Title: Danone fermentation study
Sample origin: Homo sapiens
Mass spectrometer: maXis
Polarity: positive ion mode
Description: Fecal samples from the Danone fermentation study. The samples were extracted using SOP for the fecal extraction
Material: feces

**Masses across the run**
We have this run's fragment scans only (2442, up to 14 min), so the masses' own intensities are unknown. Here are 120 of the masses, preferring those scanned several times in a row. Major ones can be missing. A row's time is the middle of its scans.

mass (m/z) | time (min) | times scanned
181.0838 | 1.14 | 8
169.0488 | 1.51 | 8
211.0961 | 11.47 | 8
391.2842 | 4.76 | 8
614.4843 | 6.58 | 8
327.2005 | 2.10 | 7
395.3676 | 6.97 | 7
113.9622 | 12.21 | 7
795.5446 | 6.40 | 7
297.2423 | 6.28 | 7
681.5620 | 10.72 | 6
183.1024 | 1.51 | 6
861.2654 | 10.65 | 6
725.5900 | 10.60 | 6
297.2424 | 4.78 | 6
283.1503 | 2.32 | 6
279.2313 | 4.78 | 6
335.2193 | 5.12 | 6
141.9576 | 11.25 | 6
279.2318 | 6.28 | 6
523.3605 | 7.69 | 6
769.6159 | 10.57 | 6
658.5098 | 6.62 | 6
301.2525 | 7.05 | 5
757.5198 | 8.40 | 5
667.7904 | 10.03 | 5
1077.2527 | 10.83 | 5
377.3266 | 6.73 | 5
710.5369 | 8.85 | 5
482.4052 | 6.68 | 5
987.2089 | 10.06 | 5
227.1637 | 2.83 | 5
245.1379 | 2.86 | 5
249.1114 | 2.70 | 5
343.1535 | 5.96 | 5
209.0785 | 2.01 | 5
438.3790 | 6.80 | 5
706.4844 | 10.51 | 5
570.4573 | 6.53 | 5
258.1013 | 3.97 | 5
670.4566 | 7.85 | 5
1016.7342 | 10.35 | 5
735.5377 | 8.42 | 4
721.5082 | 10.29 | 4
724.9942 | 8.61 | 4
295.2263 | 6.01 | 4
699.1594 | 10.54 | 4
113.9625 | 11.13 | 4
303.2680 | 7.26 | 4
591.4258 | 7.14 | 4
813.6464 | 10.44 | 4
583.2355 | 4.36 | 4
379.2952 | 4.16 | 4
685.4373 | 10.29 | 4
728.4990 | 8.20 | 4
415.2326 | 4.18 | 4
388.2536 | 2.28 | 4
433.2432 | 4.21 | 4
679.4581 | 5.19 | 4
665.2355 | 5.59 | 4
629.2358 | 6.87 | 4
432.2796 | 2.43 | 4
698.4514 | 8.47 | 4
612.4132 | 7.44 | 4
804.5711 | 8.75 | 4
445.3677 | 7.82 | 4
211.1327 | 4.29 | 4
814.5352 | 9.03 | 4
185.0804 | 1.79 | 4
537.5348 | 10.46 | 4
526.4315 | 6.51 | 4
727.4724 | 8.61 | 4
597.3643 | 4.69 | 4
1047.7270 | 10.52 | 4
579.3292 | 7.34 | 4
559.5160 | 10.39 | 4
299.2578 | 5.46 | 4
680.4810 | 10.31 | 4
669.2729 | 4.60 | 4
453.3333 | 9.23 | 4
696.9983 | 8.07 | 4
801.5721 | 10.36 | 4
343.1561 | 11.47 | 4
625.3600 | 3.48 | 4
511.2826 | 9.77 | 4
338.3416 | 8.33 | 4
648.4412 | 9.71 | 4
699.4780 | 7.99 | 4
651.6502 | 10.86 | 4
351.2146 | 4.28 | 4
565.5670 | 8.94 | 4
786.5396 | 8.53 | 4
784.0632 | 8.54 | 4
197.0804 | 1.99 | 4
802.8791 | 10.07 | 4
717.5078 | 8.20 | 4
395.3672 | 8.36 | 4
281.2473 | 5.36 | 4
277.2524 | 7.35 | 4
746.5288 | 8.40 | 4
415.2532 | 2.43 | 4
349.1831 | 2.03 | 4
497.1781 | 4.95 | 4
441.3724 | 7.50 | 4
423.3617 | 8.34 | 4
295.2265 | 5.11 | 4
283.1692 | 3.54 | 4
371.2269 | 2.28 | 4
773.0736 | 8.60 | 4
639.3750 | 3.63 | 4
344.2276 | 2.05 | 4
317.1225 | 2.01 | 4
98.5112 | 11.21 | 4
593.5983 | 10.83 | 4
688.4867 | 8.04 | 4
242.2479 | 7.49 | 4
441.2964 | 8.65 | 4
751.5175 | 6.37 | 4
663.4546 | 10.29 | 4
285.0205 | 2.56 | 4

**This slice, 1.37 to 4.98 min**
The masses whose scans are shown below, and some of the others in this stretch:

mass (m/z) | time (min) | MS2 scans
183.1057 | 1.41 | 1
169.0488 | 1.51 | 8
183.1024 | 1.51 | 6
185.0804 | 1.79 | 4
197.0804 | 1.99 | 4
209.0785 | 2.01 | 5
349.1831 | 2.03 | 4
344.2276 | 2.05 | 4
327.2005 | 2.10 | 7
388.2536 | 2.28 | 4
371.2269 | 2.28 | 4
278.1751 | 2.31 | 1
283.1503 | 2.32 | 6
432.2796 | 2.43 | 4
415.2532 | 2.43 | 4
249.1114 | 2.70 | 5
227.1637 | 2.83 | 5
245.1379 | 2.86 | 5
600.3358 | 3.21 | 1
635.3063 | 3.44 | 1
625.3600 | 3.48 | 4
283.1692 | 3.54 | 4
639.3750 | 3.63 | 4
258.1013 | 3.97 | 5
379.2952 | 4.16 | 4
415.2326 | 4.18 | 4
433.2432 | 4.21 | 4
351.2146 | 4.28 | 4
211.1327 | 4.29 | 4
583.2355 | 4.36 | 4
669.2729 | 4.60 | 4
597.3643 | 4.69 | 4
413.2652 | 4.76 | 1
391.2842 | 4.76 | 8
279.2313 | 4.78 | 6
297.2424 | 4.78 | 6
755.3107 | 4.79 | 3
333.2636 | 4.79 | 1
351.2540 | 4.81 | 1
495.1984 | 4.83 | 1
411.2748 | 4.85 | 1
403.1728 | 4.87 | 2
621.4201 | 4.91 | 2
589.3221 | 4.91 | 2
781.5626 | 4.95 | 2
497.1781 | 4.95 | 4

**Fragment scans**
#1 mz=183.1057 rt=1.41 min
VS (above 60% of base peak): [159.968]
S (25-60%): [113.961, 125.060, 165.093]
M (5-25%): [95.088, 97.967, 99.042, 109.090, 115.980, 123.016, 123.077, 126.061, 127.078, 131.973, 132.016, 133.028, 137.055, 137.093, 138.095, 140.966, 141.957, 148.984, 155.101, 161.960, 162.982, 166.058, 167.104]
Reads as inorganic or metal-containing ion. A better scan would help confirm this.

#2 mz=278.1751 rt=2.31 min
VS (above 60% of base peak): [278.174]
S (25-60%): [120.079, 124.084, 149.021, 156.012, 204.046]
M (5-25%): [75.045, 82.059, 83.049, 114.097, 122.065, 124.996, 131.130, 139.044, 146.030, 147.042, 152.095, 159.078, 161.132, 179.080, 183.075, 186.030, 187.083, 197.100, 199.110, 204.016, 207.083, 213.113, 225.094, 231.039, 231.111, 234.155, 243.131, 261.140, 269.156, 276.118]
Best ion formula, uncertain: C16H24NO3+. A better scan would help confirm this. Much of the strong signal is not assigned to this ion.

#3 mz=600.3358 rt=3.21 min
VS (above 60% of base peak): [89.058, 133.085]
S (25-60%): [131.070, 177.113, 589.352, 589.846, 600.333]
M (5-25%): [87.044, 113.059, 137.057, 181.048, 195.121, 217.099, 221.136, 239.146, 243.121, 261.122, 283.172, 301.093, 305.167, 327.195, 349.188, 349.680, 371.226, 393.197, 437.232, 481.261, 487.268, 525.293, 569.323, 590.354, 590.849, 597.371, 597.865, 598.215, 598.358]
Small ions: 133.085 C6H13O3+, 131.070 C6H11O3+, 113.059 C6H9O2+, 87.044 C4H7O2+. No confident formula. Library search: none.

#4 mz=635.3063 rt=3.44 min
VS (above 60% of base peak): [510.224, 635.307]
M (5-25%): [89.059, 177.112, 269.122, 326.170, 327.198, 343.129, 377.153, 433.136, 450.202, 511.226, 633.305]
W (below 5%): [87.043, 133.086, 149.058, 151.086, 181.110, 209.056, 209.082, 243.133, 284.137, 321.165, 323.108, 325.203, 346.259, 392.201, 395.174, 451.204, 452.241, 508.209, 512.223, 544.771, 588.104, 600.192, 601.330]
Small ions: 151.086 C8H11N2O+, 87.043 C4H7O2+. No confident formula. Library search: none.

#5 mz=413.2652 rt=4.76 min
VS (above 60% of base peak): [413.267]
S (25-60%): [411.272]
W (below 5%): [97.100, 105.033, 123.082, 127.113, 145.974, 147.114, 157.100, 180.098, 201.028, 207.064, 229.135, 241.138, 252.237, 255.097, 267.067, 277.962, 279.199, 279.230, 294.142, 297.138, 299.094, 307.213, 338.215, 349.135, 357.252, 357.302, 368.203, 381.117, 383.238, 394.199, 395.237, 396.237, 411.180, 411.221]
Best ion formula, uncertain: C24H38NaO4+. A better scan would help confirm this.

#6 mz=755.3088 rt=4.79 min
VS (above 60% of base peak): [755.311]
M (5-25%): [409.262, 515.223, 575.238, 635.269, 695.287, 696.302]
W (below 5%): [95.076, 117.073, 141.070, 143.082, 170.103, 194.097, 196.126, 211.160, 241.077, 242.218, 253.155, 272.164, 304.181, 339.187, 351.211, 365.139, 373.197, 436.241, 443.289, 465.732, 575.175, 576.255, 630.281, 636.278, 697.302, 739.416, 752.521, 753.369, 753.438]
Composition C34H52NaO17+; not identified further. A better scan would help confirm this.

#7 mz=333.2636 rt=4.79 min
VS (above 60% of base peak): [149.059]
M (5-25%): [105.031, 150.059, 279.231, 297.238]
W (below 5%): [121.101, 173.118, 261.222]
Best ion formula, uncertain: C18H37O5+. A better scan would help confirm this.

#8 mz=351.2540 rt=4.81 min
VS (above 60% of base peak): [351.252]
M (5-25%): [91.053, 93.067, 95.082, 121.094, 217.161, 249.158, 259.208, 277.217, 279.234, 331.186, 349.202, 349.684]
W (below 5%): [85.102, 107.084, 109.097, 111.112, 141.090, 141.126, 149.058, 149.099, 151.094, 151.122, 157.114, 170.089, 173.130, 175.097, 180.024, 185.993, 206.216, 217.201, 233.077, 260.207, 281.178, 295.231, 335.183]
Best ion formula, uncertain: C21H35O4+. A better scan would help confirm this.

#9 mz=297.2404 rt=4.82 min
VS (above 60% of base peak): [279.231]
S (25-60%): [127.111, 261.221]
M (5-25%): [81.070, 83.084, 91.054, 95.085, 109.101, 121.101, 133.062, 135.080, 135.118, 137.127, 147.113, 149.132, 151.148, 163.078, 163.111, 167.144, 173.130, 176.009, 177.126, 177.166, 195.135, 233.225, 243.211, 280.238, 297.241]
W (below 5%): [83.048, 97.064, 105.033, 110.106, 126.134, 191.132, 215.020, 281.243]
Losses from the precursor: CH2O2 + H2O to 233.225. Small ions: 151.148 C11H19+, 149.132 C11H17+, 127.111 C8H15O+, 121.101 C9H13+, 109.101 C8H13+, 95.085 C7H11+, 91.054 C7H7+, 81.070 C6H9+. No confident formula. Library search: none.

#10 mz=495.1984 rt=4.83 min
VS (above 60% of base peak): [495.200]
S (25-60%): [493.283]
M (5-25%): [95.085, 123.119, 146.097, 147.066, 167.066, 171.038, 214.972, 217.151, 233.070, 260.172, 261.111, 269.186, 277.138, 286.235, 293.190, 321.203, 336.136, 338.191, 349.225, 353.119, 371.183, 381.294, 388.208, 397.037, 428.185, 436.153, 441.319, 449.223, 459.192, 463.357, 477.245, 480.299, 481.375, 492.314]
Best ion formula, uncertain: C26H32NaO8+.

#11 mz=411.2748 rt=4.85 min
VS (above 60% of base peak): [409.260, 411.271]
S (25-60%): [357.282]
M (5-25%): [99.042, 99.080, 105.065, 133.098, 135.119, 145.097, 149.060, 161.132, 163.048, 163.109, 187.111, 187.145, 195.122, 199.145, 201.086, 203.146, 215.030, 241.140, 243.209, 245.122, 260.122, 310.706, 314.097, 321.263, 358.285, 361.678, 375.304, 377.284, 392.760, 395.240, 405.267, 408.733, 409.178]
Small ions: 145.097 C6H13N2O2+, 105.065 C3H9N2O2+, 99.080 C6H11O+. No confident formula. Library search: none.

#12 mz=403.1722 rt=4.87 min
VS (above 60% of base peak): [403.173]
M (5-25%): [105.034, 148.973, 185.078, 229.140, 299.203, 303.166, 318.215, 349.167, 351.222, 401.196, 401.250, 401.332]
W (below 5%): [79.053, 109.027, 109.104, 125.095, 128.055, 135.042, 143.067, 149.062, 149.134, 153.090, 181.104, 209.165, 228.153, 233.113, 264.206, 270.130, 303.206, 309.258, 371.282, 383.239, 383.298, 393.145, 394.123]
Best ion formula, uncertain: C20H28NaO7+.

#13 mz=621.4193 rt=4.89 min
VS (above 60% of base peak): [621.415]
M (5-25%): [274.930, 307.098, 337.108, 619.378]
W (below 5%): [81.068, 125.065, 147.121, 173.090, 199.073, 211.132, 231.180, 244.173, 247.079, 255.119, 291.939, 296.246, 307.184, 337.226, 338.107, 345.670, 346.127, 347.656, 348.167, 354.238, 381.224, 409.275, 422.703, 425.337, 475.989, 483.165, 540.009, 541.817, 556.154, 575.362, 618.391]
Best ion formula, uncertain: C30H62NaO11+. This ion alone may not settle the call.

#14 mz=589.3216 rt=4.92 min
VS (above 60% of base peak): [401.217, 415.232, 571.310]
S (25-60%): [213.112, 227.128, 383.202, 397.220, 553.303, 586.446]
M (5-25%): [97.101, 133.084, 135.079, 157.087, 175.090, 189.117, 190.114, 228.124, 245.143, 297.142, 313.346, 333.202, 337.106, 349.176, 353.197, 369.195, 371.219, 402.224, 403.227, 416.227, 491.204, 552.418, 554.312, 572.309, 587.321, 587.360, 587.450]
Composition C29H49O12+; not identified further. A better scan would help confirm this.

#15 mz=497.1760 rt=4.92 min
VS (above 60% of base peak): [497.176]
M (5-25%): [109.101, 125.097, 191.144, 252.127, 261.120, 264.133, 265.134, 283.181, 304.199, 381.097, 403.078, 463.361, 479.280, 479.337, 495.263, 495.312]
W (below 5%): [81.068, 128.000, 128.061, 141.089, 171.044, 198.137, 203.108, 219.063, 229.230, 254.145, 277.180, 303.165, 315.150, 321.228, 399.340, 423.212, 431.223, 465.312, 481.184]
Best ion formula, uncertain: C25H30NaO9+. A better scan would help confirm this.

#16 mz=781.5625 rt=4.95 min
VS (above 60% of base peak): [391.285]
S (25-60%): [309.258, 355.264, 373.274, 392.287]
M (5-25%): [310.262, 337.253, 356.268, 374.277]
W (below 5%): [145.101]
Composition C48H77O8+; not identified further. A better scan would help confirm this.

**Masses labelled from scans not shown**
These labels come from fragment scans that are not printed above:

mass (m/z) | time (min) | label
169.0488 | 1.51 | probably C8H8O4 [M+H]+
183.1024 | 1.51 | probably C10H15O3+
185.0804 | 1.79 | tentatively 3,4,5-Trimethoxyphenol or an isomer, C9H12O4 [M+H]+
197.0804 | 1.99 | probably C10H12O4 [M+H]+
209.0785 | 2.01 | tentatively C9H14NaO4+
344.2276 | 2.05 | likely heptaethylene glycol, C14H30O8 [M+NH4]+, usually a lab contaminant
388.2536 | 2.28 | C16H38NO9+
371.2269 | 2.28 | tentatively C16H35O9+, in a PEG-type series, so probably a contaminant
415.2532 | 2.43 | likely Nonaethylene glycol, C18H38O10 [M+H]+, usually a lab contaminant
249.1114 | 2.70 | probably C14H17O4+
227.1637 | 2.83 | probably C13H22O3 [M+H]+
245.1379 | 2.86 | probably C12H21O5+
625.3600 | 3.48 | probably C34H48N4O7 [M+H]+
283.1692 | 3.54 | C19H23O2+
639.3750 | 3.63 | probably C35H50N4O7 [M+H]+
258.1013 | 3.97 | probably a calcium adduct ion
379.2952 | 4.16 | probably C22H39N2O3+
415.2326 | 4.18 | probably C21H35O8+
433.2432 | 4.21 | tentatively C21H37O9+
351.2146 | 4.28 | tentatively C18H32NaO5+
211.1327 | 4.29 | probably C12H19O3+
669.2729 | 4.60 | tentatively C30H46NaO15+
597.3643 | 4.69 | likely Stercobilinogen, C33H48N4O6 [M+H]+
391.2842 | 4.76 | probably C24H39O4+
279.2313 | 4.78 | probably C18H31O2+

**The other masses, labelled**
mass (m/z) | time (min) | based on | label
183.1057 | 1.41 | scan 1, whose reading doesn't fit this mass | unlabelled
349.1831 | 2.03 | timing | probably [M+Na]+ of the molecule that gives 344.2276 (likely heptaethylene glycol), usually a lab contaminant
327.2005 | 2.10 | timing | probably [M+H]+ of the molecule that gives 344.2276 (likely heptaethylene glycol), usually a lab contaminant
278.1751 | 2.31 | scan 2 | tentatively C16H24NO3+ (the spectrum may be mixed)
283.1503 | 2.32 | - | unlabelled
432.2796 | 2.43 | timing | probably [M+NH4]+ of the molecule that gives 415.2532 (likely Nonaethylene glycol), usually a lab contaminant
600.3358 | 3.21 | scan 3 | unlabelled
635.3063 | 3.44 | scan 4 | unlabelled
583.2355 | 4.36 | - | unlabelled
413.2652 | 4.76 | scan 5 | tentatively C24H38NaO4+
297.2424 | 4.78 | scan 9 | unlabelled
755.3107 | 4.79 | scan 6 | probably C34H52NaO17+
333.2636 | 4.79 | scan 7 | tentatively C18H37O5+
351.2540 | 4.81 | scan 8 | tentatively C21H35O4+
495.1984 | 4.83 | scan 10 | tentatively C26H32NaO8+
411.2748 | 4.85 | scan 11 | unlabelled
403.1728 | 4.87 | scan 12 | tentatively C20H28NaO7+
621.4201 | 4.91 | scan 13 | tentatively C30H62NaO11+
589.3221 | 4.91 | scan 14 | probably C29H49O12+
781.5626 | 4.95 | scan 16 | probably C48H77O8+
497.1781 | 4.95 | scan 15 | tentatively C25H30NaO9+

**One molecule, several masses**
- At 2.05 min, 3 masses probably come from one molecule, likely heptaethylene glycol (C14H30O8), usually a lab contaminant: 344.2276 [M+NH4]+, 327.2005 [M+H]+ and 349.1831 [M+Na]+.
- At 2.43 min, 2 masses probably come from one molecule, likely Nonaethylene glycol (C18H38O10), usually a lab contaminant: 415.2532 [M+H]+ and 432.2796 [M+NH4]+.